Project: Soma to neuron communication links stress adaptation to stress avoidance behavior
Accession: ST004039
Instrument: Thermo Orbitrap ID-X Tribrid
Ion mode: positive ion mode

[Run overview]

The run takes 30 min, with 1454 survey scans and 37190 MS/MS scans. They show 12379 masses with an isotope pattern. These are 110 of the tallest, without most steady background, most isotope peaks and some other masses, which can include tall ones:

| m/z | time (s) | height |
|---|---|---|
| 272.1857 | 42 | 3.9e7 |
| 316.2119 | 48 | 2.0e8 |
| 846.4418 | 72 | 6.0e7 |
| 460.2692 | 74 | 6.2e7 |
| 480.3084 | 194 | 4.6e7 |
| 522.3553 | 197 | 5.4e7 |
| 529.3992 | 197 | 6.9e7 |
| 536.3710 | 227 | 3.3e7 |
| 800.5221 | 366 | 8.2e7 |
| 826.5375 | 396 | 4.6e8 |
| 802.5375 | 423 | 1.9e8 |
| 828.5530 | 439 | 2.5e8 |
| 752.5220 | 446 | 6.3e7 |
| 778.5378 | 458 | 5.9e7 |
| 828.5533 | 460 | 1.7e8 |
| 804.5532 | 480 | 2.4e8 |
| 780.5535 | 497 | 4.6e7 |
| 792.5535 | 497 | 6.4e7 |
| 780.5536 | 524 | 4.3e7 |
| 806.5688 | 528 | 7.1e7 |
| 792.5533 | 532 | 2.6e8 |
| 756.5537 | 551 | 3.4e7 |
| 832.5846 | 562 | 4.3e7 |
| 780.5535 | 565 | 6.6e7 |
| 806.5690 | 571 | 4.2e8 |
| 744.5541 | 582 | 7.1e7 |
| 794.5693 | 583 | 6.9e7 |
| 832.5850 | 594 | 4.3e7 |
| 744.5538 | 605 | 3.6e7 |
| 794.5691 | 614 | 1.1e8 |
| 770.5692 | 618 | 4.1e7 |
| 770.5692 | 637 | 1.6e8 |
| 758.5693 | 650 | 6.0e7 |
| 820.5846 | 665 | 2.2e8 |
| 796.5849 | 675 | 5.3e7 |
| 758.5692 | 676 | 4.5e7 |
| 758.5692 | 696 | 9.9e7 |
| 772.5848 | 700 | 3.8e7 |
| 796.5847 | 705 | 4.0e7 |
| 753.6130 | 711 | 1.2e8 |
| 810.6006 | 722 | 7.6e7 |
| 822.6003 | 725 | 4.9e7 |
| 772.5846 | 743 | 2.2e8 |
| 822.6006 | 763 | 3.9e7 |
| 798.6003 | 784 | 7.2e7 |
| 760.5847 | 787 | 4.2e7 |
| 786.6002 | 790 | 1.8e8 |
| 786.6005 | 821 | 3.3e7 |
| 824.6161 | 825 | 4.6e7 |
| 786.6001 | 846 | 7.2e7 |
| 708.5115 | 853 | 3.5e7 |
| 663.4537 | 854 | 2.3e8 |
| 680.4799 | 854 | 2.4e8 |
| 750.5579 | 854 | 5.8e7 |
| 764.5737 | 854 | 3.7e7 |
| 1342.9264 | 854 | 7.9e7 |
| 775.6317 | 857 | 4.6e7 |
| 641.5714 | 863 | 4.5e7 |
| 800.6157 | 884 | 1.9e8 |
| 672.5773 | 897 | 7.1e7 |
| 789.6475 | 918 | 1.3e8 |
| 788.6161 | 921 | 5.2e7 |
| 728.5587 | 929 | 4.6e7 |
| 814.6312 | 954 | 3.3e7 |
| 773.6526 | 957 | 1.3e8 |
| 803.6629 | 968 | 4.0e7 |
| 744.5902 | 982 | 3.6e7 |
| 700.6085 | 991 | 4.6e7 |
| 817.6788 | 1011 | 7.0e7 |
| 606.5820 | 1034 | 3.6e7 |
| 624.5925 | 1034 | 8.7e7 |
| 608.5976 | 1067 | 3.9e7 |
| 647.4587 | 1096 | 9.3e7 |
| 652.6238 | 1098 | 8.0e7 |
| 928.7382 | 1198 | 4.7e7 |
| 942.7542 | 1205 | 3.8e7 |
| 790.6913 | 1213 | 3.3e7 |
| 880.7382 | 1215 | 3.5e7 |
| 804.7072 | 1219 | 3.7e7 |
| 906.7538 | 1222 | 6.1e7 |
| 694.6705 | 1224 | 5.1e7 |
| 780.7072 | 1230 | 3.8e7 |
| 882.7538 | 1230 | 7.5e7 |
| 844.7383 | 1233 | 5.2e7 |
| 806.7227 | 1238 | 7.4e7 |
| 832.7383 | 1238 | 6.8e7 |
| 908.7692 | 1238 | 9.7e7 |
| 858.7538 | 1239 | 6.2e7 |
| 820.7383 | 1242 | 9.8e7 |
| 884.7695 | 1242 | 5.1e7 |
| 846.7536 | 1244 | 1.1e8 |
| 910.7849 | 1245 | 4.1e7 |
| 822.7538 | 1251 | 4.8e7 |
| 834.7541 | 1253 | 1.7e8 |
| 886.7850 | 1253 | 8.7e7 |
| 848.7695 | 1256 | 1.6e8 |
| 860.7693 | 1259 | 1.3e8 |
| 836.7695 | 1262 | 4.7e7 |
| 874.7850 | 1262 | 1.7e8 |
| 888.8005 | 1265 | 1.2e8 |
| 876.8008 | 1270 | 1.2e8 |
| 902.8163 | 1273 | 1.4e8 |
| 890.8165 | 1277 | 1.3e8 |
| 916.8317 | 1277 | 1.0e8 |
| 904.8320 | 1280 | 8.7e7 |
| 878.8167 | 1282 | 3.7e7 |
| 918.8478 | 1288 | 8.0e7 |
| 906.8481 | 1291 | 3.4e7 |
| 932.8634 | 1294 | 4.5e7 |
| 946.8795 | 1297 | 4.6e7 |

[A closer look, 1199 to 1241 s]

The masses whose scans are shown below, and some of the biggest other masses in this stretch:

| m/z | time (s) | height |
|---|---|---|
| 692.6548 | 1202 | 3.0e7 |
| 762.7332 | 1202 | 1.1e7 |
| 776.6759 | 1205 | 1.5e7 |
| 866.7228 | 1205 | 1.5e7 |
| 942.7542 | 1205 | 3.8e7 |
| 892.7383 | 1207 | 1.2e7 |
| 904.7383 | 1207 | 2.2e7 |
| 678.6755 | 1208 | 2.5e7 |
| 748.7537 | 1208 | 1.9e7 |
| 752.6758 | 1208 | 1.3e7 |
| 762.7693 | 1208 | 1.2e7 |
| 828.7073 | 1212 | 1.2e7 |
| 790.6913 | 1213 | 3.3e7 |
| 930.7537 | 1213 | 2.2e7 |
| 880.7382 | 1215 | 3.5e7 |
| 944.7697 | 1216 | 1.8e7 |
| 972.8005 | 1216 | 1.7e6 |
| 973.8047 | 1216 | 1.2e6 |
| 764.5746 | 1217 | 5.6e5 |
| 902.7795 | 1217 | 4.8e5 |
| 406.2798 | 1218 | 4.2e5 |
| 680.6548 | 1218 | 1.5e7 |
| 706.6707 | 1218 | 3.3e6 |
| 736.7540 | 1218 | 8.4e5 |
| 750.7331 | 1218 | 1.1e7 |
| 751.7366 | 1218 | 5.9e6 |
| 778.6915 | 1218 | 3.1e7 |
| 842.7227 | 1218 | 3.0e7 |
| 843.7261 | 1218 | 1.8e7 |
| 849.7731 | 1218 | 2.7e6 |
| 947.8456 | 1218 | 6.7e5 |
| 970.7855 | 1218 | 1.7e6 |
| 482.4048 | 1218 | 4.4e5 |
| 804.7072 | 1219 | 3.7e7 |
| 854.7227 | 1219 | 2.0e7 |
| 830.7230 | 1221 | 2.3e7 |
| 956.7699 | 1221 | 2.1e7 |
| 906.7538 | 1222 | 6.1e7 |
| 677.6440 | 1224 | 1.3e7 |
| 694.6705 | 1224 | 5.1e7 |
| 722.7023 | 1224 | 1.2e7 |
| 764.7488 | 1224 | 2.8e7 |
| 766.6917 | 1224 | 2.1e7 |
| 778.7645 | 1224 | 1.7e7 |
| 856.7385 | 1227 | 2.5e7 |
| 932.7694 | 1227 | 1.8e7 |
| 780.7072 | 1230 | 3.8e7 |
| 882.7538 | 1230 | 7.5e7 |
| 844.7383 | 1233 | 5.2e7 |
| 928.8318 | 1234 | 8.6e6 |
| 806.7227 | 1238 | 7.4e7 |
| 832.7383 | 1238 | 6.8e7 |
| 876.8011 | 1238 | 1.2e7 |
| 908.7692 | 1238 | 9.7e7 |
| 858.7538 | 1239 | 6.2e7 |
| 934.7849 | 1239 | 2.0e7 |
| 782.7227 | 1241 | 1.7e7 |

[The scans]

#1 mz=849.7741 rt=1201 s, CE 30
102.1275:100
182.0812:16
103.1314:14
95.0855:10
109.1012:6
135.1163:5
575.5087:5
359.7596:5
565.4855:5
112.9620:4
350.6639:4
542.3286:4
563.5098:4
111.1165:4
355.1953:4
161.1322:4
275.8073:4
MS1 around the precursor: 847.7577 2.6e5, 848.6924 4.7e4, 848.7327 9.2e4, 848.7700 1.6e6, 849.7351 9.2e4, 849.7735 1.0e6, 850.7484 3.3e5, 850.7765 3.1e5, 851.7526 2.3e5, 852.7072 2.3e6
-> Tentative composition C53H102NO6+. The selected precursor is its M+1 isotope peak.

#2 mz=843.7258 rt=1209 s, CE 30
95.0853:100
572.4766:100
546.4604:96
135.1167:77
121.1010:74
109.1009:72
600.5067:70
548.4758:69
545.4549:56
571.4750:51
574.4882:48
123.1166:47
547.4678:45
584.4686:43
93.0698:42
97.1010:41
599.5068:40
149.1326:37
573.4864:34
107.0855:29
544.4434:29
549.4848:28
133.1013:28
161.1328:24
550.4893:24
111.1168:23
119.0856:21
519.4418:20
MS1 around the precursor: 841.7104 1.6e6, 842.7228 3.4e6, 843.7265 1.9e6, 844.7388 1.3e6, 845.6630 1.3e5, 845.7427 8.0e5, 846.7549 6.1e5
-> Tentative composition C53H96NO6+.

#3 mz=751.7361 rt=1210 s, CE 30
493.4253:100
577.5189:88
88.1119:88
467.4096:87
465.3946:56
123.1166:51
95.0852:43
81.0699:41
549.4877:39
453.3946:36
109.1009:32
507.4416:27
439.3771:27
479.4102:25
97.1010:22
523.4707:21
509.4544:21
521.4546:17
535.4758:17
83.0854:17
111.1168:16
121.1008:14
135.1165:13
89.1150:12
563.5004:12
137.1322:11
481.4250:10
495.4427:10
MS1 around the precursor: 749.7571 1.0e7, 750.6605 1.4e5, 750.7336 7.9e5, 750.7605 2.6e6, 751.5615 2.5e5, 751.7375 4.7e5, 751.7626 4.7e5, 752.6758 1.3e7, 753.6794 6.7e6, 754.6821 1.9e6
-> Tentative composition C48H96NO4+. The selected precursor is its M+1 isotope peak. The spectrum may be mixed.

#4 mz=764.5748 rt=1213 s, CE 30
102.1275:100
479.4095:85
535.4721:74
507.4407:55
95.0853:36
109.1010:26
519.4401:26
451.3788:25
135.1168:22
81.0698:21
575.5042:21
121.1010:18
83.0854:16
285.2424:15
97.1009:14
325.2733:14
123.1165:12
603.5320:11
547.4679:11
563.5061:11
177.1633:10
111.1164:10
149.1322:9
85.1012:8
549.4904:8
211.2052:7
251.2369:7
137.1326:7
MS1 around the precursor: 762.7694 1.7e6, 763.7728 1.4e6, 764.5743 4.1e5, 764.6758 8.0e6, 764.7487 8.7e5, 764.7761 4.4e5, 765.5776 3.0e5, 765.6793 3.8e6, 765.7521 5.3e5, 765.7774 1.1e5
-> Low-mass fragments fit 149.1322 C11H17+, 137.1326 C10H17+, 135.1168 C10H15+, 123.1165 C9H15+, 121.1010 C9H13+, 111.1164 C8H15+, 109.1010 C8H13+, 102.1275 C6H16N+, 97.1009 C7H13+, 95.0853 C7H11+, 85.1012 C6H13+, 83.0854 C6H11+, 81.0698 C6H9+. The spectrum may be mixed.

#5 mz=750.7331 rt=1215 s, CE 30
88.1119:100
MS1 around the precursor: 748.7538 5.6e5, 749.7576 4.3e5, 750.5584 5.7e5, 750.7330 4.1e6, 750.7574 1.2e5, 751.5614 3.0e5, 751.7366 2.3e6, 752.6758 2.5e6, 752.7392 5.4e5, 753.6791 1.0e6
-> Tentative composition C48H96NO4+. A better scan would help confirm this.

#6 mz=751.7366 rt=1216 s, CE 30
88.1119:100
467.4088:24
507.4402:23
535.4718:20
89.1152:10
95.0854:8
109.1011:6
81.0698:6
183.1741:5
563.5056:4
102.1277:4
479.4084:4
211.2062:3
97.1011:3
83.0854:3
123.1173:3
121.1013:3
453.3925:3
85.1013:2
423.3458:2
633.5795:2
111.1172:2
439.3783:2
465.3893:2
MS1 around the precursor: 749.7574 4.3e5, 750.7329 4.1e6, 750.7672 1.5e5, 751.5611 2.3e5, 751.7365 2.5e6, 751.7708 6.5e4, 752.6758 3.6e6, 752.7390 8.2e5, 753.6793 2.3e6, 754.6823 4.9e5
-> Tentative composition C48H96NO4+. The selected precursor is its M+1 isotope peak.

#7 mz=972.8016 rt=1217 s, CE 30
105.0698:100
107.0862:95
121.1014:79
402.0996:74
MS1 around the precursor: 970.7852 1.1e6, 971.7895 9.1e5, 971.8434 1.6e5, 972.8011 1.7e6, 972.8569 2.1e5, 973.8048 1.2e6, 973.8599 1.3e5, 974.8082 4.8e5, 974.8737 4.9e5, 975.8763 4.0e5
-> Tentative composition C63H106NO6+.
Assigned peaks:
121.1014 C9H13+
107.0862 C8H11+
105.0698 C8H9+

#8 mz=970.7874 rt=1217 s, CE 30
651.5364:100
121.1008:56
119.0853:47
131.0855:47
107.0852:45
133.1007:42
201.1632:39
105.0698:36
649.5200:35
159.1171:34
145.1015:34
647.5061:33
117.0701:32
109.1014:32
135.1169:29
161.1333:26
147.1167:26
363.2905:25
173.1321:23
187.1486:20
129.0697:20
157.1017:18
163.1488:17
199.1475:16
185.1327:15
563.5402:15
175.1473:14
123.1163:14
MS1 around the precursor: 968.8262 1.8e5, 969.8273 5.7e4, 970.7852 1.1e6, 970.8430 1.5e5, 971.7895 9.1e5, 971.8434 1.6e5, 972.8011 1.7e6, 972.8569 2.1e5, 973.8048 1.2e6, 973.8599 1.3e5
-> The ion is C63H104NO6+. Likely class: Glycerolipids.
Assigned peaks:
651.5364 C46H69NO+•
649.5200 C46H67NO+•
563.5402 C37H71O3+
363.2905 C26H37N+•
201.1632 C15H21+
199.1475 C15H19+
187.1486 C14H19+
185.1327 C14H17+
175.1473 C13H19+
173.1321 C13H17+
163.1488 C12H19+
159.1171 C12H15+
157.1017 C12H13+
147.1167 C11H15+
145.1015 C11H13+
135.1169 C10H15+
133.1007 C10H13+
131.0855 C10H11+
129.0697 C10H9+
123.1163 C9H15+
121.1008 C9H13+
119.0853 C9H11+
117.0701 C9H9+
109.1014 C8H13+
107.0852 C8H11+
105.0698 C8H9+

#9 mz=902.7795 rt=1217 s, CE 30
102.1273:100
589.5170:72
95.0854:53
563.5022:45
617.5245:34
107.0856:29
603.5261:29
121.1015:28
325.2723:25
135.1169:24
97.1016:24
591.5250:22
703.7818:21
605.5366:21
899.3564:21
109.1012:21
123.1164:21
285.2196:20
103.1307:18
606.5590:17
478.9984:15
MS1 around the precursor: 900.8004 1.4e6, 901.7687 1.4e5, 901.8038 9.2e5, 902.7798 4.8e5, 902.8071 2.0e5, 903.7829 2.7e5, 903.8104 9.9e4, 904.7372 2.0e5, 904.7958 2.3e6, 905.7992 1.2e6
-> The ion is C56H104NO7+. A better scan would help confirm this.
Assigned peaks:
605.5366 C38H71NO4+•
589.5170 C38H69O4+
563.5022 C36H67O4+
325.2723 C20H37O3+
135.1169 C10H15+
123.1164 C9H15+
121.1015 C9H13+
109.1012 C8H13+
107.0856 C8H11+
97.1016 C7H13+
95.0854 C7H11+

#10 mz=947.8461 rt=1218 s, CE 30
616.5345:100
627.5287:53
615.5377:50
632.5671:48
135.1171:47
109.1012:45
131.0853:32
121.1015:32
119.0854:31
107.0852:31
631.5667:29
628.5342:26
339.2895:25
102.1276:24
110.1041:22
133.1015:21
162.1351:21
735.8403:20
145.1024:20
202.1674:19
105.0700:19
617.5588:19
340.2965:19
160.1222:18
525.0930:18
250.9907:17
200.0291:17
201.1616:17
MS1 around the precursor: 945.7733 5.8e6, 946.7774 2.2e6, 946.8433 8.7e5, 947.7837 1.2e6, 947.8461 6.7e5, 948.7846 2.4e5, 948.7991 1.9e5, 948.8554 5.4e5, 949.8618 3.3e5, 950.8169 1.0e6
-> Low-mass fragments fit 135.1171 C10H15+, 131.0853 C10H11+, 119.0854 C9H11+, 109.1012 C8H13+, 107.0852 C8H11+, 105.0700 C8H9+, 102.1276 C6H16N+. The spectrum may be mixed.

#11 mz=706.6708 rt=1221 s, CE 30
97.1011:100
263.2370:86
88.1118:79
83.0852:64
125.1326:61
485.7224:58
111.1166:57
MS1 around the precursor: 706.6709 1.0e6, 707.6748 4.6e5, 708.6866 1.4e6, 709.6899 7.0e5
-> Level 4: C45H88NO4+.
Assigned peaks:
263.2370 C18H31O+
125.1326 C9H17+
111.1166 C8H15+
97.1011 C7H13+
88.1118 C5H14N+
83.0852 C6H11+

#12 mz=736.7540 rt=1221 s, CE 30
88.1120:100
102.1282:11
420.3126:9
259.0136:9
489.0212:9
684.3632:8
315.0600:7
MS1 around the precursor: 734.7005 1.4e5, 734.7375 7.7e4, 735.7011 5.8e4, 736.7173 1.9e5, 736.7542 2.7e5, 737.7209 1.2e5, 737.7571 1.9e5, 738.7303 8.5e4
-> Tentative formulas, best first: C48H98NO3+ 0.37. Low-mass fragments fit 88.1120 C5H14N+.

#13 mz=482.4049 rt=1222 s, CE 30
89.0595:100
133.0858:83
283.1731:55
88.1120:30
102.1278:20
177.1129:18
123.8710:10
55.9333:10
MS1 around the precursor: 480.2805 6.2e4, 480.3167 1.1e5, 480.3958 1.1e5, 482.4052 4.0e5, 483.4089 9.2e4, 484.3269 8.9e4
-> The ion is C25H56NO7+.

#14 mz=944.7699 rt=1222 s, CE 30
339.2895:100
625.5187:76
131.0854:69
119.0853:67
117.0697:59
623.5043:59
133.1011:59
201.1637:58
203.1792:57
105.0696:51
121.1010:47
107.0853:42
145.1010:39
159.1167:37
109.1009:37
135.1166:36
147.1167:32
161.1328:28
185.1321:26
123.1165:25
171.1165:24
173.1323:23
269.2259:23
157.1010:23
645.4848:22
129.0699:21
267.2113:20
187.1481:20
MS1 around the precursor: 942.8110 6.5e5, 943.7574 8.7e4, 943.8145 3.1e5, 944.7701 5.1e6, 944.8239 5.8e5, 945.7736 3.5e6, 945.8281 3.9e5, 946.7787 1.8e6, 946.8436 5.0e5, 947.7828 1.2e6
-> The ion is C61H102NO6+.
Assigned peaks:
645.4848 C43H65O4+
625.5187 C41H69O4+
623.5043 C44H65NO+•
339.2895 C21H39O3+
269.2259 C20H29+
203.1792 C15H23+
201.1637 C15H21+
187.1481 C14H19+
185.1321 C14H17+
173.1323 C13H17+
171.1165 C13H15+
161.1328 C12H17+
159.1167 C12H15+
157.1010 C12H13+
147.1167 C11H15+
145.1010 C11H13+
135.1166 C10H15+
133.1011 C10H13+
131.0854 C10H11+
129.0699 C10H9+
123.1165 C9H15+
121.1010 C9H13+
119.0853 C9H11+
117.0697 C9H9+
109.1009 C8H13+
107.0853 C8H11+
105.0696 C8H9+

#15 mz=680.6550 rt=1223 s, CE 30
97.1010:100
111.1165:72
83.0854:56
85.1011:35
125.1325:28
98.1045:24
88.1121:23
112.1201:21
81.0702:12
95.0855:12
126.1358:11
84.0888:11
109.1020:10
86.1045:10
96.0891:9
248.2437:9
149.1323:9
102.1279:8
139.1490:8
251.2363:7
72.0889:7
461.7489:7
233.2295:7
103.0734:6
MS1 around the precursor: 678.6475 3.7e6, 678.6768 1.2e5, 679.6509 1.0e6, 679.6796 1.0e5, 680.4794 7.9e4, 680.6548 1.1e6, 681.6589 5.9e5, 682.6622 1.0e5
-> Tentative composition C43H86NO4+.
Assigned peaks:
251.2363 C17H31O+
149.1323 C11H17+
125.1325 C9H17+
111.1165 C8H15+
109.1020 C8H13+
97.1010 C7H13+
95.0855 C7H11+
85.1011 C6H13+
83.0854 C6H11+
81.0702 C6H9+

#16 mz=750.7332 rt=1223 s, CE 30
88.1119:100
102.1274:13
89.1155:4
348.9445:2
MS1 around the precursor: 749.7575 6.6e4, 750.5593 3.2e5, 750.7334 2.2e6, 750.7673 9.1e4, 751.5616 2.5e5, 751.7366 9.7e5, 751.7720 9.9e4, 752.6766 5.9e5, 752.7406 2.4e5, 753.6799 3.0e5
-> Tentative composition C48H96NO4+. A better scan would help confirm this.

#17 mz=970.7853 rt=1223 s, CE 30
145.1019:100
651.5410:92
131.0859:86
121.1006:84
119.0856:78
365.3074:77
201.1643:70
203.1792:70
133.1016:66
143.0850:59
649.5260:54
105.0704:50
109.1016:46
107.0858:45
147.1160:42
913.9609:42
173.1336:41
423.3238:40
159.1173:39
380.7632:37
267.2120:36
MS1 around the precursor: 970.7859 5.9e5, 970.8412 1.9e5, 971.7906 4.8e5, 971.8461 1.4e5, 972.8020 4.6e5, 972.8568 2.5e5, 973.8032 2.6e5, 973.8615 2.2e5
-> The ion is C63H104NO6+.
Assigned peaks:
651.5410 C39H73NO6+•
649.5260 C39H71NO6+•
423.3238 C29H43O2+
365.3074 C26H39N+•
203.1792 C15H23+
201.1643 C15H21+
159.1173 C12H15+
147.1160 C11H15+
143.0850 C11H11+
133.1016 C10H13+
131.0859 C10H11+
121.1006 C9H13+
119.0856 C9H11+
109.1016 C8H13+
107.0858 C8H11+
105.0704 C8H9+

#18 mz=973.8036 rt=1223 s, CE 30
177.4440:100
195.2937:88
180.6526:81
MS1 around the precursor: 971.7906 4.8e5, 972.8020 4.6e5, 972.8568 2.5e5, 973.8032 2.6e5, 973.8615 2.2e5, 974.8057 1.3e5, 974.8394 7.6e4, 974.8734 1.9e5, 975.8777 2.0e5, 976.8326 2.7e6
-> Tentative composition C63H106NO6+. The selected precursor is its M+1 isotope peak.

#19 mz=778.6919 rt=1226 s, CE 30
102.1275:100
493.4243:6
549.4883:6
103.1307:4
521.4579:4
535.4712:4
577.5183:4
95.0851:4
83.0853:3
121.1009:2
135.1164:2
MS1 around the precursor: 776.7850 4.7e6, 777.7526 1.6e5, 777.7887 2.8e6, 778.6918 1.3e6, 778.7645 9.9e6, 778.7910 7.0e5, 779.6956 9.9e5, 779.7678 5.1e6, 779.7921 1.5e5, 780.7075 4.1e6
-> The ion is C48H92NO6+. Likely class: Glycerolipids.
Assigned peaks:
549.4883 C35H65O4+
493.4243 C31H57O4+

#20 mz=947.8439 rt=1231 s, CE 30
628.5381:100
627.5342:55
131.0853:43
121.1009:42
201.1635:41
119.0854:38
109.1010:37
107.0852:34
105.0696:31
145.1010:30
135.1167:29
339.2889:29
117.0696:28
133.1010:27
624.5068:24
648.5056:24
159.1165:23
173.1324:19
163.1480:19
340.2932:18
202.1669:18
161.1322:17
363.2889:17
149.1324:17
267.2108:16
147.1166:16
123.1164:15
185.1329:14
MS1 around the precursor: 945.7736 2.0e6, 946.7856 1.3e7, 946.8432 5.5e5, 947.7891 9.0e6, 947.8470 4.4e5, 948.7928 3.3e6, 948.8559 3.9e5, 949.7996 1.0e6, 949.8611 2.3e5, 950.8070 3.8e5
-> Low-mass fragments fit 173.1324 C13H17+, 163.1480 C12H19+, 161.1322 C12H17+, 159.1165 C12H15+, 149.1324 C11H17+, 147.1166 C11H15+, 145.1010 C11H13+, 135.1167 C10H15+, 133.1010 C10H13+, 131.0853 C10H11+, 123.1164 C9H15+, 121.1009 C9H13+, 119.0854 C9H11+, 117.0696 C9H9+, 109.1010 C8H13+, 107.0852 C8H11+, 105.0696 C8H9+. The spectrum may be mixed.

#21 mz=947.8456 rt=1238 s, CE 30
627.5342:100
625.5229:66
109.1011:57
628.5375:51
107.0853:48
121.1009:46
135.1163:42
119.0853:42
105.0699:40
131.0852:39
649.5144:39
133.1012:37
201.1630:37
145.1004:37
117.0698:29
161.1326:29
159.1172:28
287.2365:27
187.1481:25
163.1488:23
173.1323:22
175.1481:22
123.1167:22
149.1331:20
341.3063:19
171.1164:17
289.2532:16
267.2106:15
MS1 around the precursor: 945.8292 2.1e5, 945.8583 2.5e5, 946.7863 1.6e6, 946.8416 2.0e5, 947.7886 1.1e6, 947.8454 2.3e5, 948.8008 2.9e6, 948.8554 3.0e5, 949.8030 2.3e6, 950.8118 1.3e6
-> Low-mass fragments fit 173.1323 C13H17+, 171.1164 C13H15+, 161.1326 C12H17+, 135.1163 C10H15+, 133.1012 C10H13+, 131.0852 C10H11+, 123.1167 C9H15+, 121.1009 C9H13+, 119.0853 C9H11+, 117.0698 C9H9+, 109.1011 C8H13+, 107.0853 C8H11+, 105.0699 C8H9+. The spectrum may be mixed.

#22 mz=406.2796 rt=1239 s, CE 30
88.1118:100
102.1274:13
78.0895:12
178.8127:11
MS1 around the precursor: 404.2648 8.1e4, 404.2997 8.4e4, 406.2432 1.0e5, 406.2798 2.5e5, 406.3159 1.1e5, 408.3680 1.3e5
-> Tentative composition C20H40NO7+. This ion alone may not settle the call.
Assigned peaks:
102.1274 C6H16N+
88.1118 C5H14N+

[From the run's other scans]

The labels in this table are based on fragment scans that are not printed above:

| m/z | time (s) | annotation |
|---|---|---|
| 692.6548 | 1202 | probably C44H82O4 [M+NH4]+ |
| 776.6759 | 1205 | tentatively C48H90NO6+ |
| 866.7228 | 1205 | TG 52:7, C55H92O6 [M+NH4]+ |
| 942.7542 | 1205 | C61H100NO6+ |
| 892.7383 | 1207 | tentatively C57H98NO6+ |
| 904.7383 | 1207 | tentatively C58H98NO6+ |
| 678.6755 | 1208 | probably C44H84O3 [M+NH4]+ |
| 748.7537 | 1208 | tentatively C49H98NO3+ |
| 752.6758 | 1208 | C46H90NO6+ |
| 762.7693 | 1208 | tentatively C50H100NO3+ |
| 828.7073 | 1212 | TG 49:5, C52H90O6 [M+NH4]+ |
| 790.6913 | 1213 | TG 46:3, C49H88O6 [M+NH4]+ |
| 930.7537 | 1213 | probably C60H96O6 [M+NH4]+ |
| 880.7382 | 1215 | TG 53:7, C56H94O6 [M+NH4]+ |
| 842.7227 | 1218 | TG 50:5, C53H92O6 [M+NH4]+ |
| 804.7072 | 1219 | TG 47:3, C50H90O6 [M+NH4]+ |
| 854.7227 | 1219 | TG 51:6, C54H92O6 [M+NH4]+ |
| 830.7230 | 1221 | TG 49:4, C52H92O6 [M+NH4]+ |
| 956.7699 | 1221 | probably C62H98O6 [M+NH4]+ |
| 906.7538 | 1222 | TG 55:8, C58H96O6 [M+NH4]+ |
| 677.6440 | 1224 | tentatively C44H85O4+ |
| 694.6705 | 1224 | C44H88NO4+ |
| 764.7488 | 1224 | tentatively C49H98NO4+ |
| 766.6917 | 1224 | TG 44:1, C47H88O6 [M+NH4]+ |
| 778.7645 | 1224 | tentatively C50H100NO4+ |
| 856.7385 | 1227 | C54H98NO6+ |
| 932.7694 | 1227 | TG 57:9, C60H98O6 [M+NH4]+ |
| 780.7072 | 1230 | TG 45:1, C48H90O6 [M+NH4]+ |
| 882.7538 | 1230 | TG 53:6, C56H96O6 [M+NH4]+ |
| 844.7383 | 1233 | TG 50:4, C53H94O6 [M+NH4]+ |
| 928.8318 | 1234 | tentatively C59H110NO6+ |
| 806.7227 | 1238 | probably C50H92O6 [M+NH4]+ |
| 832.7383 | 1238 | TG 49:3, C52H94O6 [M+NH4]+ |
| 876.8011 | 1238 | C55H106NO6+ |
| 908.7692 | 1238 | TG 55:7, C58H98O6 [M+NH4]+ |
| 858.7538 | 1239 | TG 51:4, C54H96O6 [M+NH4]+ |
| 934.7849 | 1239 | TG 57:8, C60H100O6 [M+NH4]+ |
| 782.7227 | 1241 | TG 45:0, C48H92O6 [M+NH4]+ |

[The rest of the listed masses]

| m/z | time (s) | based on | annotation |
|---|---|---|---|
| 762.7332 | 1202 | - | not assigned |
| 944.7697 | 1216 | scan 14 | C61H102NO6+ |
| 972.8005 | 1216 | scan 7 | tentatively C63H106NO6+ |
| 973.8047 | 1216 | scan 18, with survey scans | probably an isotope peak of 972.8005 |
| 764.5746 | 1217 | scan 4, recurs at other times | not assigned (perhaps background, or a peak's tail) |
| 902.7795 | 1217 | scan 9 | probably C56H104NO7+ |
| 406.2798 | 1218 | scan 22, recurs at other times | tentatively C20H40NO7+ (perhaps background, or a peak's tail) |
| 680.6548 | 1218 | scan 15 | tentatively C43H86NO4+ |
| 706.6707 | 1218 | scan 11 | C45H88NO4+ |
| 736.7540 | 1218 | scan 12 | not assigned |
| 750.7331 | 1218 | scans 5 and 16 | tentatively C48H96NO4+ |
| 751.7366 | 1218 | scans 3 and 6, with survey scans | probably an isotope peak of 750.7331 |
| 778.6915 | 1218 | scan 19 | C48H92NO6+ |
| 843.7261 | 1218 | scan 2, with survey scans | probably an isotope peak of 842.7227 |
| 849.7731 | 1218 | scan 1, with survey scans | probably an isotope peak of 848.7698 |
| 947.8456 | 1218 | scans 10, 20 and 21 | not assigned |
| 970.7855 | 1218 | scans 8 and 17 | C63H104NO6+ |
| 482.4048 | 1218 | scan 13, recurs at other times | C25H56NO7+ (perhaps background, or a peak's tail) |
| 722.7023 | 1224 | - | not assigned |